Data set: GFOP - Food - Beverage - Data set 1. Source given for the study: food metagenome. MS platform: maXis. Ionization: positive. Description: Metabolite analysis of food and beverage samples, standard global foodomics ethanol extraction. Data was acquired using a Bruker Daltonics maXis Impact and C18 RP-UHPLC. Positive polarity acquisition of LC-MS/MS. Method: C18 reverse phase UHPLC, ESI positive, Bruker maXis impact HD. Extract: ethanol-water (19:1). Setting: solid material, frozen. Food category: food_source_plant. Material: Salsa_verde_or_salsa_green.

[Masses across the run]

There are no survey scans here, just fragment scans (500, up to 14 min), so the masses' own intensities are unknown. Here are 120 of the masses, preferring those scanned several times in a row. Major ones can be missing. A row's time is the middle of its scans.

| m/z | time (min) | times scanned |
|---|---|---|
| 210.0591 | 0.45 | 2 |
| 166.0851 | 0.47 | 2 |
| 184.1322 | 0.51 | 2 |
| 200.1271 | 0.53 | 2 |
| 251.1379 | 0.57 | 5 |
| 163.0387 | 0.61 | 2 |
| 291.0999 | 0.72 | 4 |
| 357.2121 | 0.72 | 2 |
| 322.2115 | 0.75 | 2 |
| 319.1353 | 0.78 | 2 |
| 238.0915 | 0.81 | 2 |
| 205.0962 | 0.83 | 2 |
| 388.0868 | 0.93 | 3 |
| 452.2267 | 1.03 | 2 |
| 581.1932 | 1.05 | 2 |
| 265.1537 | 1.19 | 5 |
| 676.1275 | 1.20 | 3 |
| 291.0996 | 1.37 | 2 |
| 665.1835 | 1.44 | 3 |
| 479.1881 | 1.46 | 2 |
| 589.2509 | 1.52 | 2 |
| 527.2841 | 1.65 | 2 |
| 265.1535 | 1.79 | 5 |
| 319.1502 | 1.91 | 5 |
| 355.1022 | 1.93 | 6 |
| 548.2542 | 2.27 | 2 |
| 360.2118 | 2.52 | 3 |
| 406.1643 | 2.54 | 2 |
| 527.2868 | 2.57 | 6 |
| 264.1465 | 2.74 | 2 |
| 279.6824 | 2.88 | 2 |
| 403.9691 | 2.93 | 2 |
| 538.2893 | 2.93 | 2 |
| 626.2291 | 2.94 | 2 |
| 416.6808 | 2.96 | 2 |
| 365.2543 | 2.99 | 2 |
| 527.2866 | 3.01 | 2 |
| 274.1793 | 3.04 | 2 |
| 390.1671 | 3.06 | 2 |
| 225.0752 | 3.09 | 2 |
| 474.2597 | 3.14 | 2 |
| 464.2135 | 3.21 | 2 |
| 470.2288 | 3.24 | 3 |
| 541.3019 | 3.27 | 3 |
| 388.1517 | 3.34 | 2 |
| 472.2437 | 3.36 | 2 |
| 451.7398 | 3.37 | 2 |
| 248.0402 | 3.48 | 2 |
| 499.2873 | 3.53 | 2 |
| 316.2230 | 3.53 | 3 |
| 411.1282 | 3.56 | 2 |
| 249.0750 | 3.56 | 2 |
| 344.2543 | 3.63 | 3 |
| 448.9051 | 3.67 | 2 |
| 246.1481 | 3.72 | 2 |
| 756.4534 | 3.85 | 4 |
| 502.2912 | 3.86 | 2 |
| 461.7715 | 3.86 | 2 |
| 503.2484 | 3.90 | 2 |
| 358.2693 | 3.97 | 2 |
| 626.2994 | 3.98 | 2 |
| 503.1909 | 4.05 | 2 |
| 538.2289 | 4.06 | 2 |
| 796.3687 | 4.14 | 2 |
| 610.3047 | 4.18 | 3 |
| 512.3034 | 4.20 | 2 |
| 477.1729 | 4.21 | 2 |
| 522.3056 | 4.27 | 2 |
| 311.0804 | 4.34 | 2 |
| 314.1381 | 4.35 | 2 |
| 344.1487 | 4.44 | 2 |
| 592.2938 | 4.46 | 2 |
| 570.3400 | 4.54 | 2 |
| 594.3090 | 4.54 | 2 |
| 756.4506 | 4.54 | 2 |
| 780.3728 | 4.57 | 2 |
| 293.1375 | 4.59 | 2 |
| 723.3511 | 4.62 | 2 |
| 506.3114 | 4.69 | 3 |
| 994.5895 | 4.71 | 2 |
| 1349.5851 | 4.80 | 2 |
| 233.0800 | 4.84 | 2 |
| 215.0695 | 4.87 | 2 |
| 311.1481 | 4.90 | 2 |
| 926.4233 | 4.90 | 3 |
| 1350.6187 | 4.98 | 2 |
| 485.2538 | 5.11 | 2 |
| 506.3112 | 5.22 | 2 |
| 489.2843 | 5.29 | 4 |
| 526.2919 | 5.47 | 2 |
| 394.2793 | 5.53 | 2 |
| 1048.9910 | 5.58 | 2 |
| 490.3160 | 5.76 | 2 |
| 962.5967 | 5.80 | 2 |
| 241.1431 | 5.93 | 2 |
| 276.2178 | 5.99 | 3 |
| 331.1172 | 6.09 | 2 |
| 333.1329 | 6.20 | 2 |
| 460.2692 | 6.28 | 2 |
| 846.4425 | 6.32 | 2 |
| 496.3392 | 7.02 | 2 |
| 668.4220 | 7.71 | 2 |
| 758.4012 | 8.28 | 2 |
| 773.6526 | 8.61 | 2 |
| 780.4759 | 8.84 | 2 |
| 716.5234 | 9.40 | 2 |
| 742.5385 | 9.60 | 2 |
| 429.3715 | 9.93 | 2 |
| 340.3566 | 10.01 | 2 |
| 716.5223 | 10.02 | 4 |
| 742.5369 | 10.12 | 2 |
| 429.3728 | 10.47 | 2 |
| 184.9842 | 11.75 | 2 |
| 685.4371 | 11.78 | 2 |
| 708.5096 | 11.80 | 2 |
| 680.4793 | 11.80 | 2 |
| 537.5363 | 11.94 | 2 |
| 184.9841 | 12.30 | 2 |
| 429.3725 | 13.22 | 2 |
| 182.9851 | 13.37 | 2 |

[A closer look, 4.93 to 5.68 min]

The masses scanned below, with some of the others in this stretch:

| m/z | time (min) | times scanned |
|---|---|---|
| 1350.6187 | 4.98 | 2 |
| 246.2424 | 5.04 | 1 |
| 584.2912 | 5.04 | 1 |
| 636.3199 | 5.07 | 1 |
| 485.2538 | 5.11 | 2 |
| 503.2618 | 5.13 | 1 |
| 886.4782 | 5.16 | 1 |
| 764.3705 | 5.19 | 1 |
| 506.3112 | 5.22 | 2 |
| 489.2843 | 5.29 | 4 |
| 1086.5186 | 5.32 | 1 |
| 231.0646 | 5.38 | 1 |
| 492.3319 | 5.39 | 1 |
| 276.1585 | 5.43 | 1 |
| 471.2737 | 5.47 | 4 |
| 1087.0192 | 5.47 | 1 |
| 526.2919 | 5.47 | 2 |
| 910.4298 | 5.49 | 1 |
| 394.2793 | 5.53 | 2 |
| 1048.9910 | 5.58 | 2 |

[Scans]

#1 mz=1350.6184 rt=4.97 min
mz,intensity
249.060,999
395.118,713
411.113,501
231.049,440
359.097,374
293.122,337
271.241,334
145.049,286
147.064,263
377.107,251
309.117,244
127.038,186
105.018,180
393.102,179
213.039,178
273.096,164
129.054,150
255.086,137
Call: By mass alone: 105.018 C3H5O4+.

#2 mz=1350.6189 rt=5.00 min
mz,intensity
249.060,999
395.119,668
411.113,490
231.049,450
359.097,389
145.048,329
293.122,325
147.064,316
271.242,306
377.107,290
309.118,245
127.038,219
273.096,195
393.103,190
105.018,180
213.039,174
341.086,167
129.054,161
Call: By mass alone: 129.054 C6H9O3+, 105.018 C3H5O4+.

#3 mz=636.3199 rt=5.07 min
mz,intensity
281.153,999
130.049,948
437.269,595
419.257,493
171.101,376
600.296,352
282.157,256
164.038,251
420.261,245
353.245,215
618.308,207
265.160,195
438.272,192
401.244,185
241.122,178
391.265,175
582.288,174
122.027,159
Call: Ion C33H50NO9S+, likely [M+H]+ of C33H49NO9S; structure open. Likely class: Steroids and steroid derivatives.
Assigned peaks: 122.027 C3H8NO2S+; 130.049 C5H8NO3+; 171.101 C9H15O3+; 241.122 C16H17O2+; 265.160 C16H25OS+; 281.153 C19H21O2+; 353.245 C24H33O2+; 582.288 C33H44NO6S+ (loss of 3 H2O); 600.296 C33H46NO7S+ (loss of 2 H2O); 618.308 C33H48NO8S+ (loss of H2O)

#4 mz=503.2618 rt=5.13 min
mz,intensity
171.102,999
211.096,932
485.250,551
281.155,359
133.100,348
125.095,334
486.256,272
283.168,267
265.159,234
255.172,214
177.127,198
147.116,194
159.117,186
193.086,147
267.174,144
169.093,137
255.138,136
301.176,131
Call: Tentative composition C28H39O8+.
Assigned peaks: 125.095 C8H13O+; 133.100 C10H13+; 147.116 C11H15+; 177.127 C12H17O+; 193.086 C11H13O3+; 211.096 C11H15O4+; 255.138 C17H19O2+; 255.172 C18H23O+; 265.159 C19H21O+; 267.174 C19H23O+; 283.168 C19H23O2+; 485.250 C28H37O7+ (loss of H2O); 486.256 C28H38O7+•

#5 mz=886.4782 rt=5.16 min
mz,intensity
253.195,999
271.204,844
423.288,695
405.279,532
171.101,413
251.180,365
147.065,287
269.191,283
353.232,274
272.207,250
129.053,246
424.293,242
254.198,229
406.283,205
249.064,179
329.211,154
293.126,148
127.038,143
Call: Tentative composition C44H72NO17+.
Assigned peaks: 127.038 C6H7O3+; 129.053 C6H9O3+; 147.065 C6H11O4+; 171.101 C9H15O3+; 249.064 C12H11NO5+•; 251.180 C19H23+; 253.195 C19H25+; 271.204 C19H27O+; 293.126 C15H19NO5+•; 329.211 C21H29O3+; 353.232 C20H33O5+; 405.279 C28H37O2+; 423.288 C28H39O3+

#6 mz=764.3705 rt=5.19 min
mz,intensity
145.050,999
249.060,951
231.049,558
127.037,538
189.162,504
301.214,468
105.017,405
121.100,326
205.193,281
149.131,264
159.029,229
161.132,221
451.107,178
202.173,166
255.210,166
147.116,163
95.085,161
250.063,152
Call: Ion C35H58NO17+, likely [M+NH4]+ of C35H54O17; structure open.
Assigned peaks: 95.085 C7H11+; 105.017 C3H5O4+; 121.100 C9H13+; 127.037 C6H7O3+; 145.050 C6H9O4+; 147.116 C11H15+; 149.131 C11H17+; 159.029 C6H7O5+; 161.132 C12H17+; 189.162 C14H21+; 205.193 C15H25+; 231.049 C9H11O7+; 249.060 C9H13O8+; 255.210 C19H27+; 301.214 C20H29O2+; 451.107 C17H23O14+

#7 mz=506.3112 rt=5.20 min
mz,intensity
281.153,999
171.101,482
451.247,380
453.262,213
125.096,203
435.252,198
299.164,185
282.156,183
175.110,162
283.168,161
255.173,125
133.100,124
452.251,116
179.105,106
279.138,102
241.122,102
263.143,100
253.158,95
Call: Ion C28H44NO7+, likely [M+NH4]+ of C28H40O7; structure open. Likely class: Steroids and steroid derivatives.
Assigned peaks: 125.096 C8H13O+; 133.100 C10H13+; 171.101 C9H15O3+; 175.110 C12H15O+; 179.105 C11H15O2+; 241.122 C16H17O2+; 253.158 C18H21O+; 255.173 C18H23O+; 263.143 C19H19O+; 283.168 C19H23O2+; 299.164 C19H23O3+; 435.252 C28H35O4+; 453.262 C28H37O5+ (loss of 2 H2O + NH3)

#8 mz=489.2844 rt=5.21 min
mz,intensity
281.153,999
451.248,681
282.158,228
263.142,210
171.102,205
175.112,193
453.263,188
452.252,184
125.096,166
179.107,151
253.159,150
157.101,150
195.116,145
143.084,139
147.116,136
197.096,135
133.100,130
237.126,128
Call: Appears at about the same time as scan 7, and together they fit one molecule, C28H40O7, as [M+NH4]+ there and [M+H]+ here. So this ion is probably C28H41O7+.
Assigned peaks: 125.096 C8H13O+; 133.100 C10H13+; 143.084 C11H11+; 147.116 C11H15+; 157.101 C12H13+; 175.112 C12H15O+; 179.107 C11H15O2+; 195.116 C15H15+; 237.126 C17H17O+; 253.159 C18H21O+; 263.142 C19H19O+; 281.153 C19H21O2+; 453.263 C28H37O5+ (loss of 2 H2O)

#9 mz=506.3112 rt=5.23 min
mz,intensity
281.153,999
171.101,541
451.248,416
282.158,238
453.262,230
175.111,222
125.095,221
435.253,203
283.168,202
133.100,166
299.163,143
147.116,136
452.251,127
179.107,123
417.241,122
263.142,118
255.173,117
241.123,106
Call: Ion C28H44NO7+, likely [M+NH4]+ of C28H40O7; structure open. Likely class: Steroids and steroid derivatives.
Assigned peaks: 125.095 C8H13O+; 133.100 C10H13+; 147.116 C11H15+; 171.101 C9H15O3+; 175.111 C12H15O+; 255.173 C18H23O+; 263.142 C19H19O+; 283.168 C19H23O2+; 299.163 C19H23O3+; 417.241 C28H33O3+; 435.253 C28H35O4+; 453.262 C28H37O5+ (loss of 2 H2O + NH3)

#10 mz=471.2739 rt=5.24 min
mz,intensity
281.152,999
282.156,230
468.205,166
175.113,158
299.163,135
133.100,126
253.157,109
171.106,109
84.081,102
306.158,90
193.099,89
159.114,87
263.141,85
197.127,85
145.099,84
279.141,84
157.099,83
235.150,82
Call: By mass alone: 133.100 C10H13+, 84.081 C5H10N+.

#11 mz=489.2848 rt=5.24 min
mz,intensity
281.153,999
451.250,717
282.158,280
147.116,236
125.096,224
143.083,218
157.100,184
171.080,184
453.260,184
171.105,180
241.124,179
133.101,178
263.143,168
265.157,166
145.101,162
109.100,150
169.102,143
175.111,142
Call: Appears at about the same time as scan 7, and together they fit one molecule, C28H40O7, as [M+NH4]+ there and [M+H]+ here. So this ion is probably C28H41O7+.
Assigned peaks: 109.100 C8H13+; 125.096 C8H13O+; 133.101 C10H13+; 145.101 C11H13+; 147.116 C11H15+; 157.100 C12H13+; 171.080 C12H11O+; 175.111 C12H15O+; 263.143 C19H19O+; 265.157 C19H21O+; 281.153 C19H21O2+; 453.260 C28H37O5+ (loss of 2 H2O)

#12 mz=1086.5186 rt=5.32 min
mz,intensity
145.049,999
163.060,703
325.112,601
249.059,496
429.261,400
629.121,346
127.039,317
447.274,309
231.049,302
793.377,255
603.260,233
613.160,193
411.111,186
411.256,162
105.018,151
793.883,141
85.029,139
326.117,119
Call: By mass alone: 127.039 C6H7O3+, 105.018 C3H5O4+, 85.029 C4H5O2+.

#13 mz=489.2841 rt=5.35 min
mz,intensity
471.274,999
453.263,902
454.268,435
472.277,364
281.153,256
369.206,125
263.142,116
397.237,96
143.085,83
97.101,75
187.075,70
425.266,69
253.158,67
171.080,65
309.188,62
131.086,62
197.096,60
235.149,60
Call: Elutes with scan 7, and together they fit one molecule, C28H40O7, as [M+NH4]+ there and [M+H]+ here. The ion is then C28H41O7+.
Assigned peaks: 97.101 C7H13+; 143.085 C11H11+; 171.080 C12H11O+; 187.075 C12H11O2+; 197.096 C14H13O+; 253.158 C18H21O+; 263.142 C19H19O+; 281.153 C19H21O2+; 309.188 C14H29O7+; 369.206 C23H29O4+; 397.237 C25H33O4+ (loss of C3H8O3); 425.266 C27H37O4+ (loss of CH2O2 + H2O); 453.263 C28H37O5+ (loss of 2 H2O); 471.274 C28H39O6+ (loss of H2O)

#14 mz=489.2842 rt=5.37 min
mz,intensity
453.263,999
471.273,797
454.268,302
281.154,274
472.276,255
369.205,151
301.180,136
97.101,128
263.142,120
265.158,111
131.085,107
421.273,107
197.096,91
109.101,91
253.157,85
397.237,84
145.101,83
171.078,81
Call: Comes out with scan 7, and the two masses fit one molecule, C28H40O7, as [M+NH4]+ there and [M+H]+ here. So this ion is probably C28H41O7+.
Assigned peaks: 97.101 C7H13+; 109.101 C8H13+; 131.085 C10H11+; 145.101 C11H13+; 171.078 C12H11O+; 197.096 C14H13O+; 253.157 C18H21O+; 263.142 C19H19O+; 265.158 C19H21O+; 281.154 C19H21O2+; 301.180 C19H25O3+; 369.205 C23H29O4+; 397.237 C25H33O4+ (loss of C3H8O3); 453.263 C28H37O5+ (loss of 2 H2O); 471.273 C28H39O6+ (loss of H2O)

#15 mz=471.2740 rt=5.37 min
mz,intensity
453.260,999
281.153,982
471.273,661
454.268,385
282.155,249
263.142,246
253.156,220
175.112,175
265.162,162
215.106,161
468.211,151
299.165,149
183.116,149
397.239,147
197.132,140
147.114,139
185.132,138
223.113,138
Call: Tentative composition C28H39O6+.
Candidates for C28H38O6 [M+H]+, with the chance of each: Withanone, CC1=C(C)C(=O)OC(C(C)C2(O)CCC3C4C5OC5C5(O)CC=CC(=O)C5(C)C4CCC32C)C1: 14%; jaborosalactone L, CC1=C(C)C(=O)OC(C(C)C2(O)CCC3C4CC5OC56CC=CC(=O)C6(CO)C4CCC32C)C1: 6%; not listed: 80%
Assigned peaks: 175.112 C12H15O+; 183.116 C14H15+; 185.132 C14H17+; 197.132 C15H17+; 215.106 C14H15O2+; 253.156 C18H21O+; 263.142 C19H19O+; 265.162 C12H25O6+; 281.153 C19H21O2+; 453.260 C28H37O5+ (loss of H2O); 454.268 C28H38O5+•; 471.273 precursor

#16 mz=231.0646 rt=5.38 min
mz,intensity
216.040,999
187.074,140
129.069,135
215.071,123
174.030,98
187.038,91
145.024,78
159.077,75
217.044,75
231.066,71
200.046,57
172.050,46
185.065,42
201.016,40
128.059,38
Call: Ion C13H11O4+, likely [M+H]+ of C13H10O4; structure open.
Candidates for C13H10O4 [M+H]+, with the chance of each: 1-(4-methoxyfuro[2,3-f][1]benzofuran-8-yl)ethanone, COc1c2ccoc2c(C(C)=O)c2ccoc12: 9%; Coriandrin, COc1c2ccoc2cc2cc(C)oc(=O)c12: 8%; Visnagin, COc1c2ccoc2cc2oc(C)cc(=O)c12: 5%; not listed: 78%
Assigned peaks: 129.069 C10H9+; 187.038 C11H7O3+ (loss of C2H4O); 187.074 C12H11O2+ (loss of CO2); 216.040 C12H8O4+•; 231.066 precursor

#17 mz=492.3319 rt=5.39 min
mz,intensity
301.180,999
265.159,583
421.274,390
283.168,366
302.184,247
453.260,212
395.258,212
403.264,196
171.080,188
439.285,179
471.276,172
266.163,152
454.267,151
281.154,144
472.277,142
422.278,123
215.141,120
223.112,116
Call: Ion C28H46NO6+, likely [M+NH4]+ of C28H42O6; structure open. Likely class: Steroids and steroid derivatives.
Assigned peaks: 171.080 C12H11O+; 215.141 C15H19O+; 223.112 C16H15O+; 265.159 C19H21O+; 301.180 C19H25O3+; 395.258 C26H35O3+; 403.264 C28H35O2+; 421.274 C28H37O3+; 439.285 C28H39O4+ (loss of 2 H2O + NH3)

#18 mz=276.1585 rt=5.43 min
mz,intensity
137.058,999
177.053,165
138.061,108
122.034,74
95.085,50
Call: Ion formula C16H22NO3+; adduct and structure open. Likely class: Phenols.
Assigned peaks: 95.085 C7H11+; 137.058 C8H9O2+; 177.053 C10H9O3+ (loss of C6H13N)

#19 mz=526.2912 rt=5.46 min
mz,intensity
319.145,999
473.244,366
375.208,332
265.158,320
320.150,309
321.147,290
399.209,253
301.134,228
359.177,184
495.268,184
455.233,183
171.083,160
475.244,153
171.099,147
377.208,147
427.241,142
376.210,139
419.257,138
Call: No confident match or formula.

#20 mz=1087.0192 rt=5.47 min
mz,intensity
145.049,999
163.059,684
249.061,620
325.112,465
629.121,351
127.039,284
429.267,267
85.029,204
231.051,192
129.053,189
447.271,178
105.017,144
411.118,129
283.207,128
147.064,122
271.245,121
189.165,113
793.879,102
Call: By mass alone: 105.017 C3H5O4+, 85.029 C4H5O2+.

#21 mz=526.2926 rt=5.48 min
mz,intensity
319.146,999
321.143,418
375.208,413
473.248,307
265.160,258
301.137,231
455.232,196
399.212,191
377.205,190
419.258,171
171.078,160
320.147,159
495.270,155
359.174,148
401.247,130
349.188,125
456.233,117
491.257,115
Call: No annotation.

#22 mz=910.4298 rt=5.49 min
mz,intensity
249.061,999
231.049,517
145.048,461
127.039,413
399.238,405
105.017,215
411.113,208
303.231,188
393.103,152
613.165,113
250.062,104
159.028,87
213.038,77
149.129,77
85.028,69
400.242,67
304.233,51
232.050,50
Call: Tentative composition C41H68NO21+.
Assigned peaks: 85.028 C4H5O2+; 105.017 C3H5O4+; 127.039 C6H7O3+; 145.048 C6H9O4+; 159.028 C6H7O5+; 213.038 C9H9O6+; 231.049 C9H11O7+; 249.061 C12H11NO5+•; 303.231 C20H31O2+; 393.103 C15H21O12+

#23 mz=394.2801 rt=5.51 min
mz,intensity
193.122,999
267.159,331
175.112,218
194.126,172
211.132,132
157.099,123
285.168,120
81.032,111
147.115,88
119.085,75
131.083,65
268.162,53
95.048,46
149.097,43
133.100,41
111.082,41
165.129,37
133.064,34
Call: Tentative formulas, best first: C19H40NO7+, score 0.34. By mass alone: 147.115 C11H15+, 119.085 C9H11+.

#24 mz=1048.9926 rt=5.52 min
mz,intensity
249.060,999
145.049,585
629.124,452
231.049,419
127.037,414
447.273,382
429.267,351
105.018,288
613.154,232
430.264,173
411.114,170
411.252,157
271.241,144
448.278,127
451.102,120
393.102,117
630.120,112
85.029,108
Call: By mass alone: 105.018 C3H5O4+.

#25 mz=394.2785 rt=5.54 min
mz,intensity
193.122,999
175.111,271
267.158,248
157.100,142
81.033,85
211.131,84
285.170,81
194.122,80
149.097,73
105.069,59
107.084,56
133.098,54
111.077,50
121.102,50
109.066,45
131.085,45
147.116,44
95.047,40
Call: Tentative formulas, best first: C19H40NO7+, score 0.40. By mass alone: 157.100 C12H13+, 105.069 C8H9+.

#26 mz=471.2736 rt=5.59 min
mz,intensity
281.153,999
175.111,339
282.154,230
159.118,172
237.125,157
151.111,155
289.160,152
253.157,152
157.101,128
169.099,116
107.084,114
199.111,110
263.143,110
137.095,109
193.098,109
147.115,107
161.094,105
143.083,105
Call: Ion C28H39O6+, likely [M+H]+ of C28H38O6; structure open. Likely class: Steroids and steroid derivatives.
Assigned peaks: 137.095 C9H13O+; 151.111 C10H15O+; 157.101 C12H13+; 169.099 C13H13+; 175.111 C12H15O+; 199.111 C14H15O+; 237.125 C17H17O+; 253.157 C18H21O+; 263.143 C19H19O+; 281.153 C19H21O2+

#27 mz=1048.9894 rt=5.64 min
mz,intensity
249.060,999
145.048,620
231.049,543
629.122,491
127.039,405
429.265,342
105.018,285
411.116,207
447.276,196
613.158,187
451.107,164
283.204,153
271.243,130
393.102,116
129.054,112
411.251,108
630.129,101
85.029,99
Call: By mass alone: 129.054 C6H9O3+, 127.039 C6H7O3+, 105.018 C3H5O4+, 85.029 C4H5O2+.

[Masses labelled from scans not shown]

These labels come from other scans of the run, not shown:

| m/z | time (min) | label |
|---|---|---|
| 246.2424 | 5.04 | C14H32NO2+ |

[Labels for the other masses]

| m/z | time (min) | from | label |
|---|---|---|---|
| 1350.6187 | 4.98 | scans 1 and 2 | no label |
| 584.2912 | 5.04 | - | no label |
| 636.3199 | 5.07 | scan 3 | probably C33H49NO9S [M+H]+ |
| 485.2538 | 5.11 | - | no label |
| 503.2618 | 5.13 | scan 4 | tentatively C28H39O8+ |
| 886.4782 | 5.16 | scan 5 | tentatively C44H72NO17+ |
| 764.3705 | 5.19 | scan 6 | probably C35H54O17 [M+NH4]+ |
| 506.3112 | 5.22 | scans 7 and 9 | probably C28H40O7 [M+NH4]+ |
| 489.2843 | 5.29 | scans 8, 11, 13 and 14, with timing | probably [M+H]+ of the molecule that gives 506.3112 (C28H40O7) |
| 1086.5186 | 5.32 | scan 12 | no label |
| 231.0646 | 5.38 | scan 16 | probably C13H10O4 [M+H]+ |
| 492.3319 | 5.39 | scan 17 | probably C28H42O6 [M+NH4]+ |
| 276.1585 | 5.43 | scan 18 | C16H22NO3+ |
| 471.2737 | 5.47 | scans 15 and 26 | probably C28H38O6 [M+H]+ |
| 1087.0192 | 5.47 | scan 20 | no label |
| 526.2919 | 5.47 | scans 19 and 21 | no label |
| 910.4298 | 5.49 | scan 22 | tentatively C41H68NO21+ |
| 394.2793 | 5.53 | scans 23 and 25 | no label |
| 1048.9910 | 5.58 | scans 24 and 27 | no label |

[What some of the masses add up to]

- At 5.22 min, 2 masses probably come from one molecule, C28H40O7: 506.3112 [M+NH4]+ and 489.2843 [M+H]+.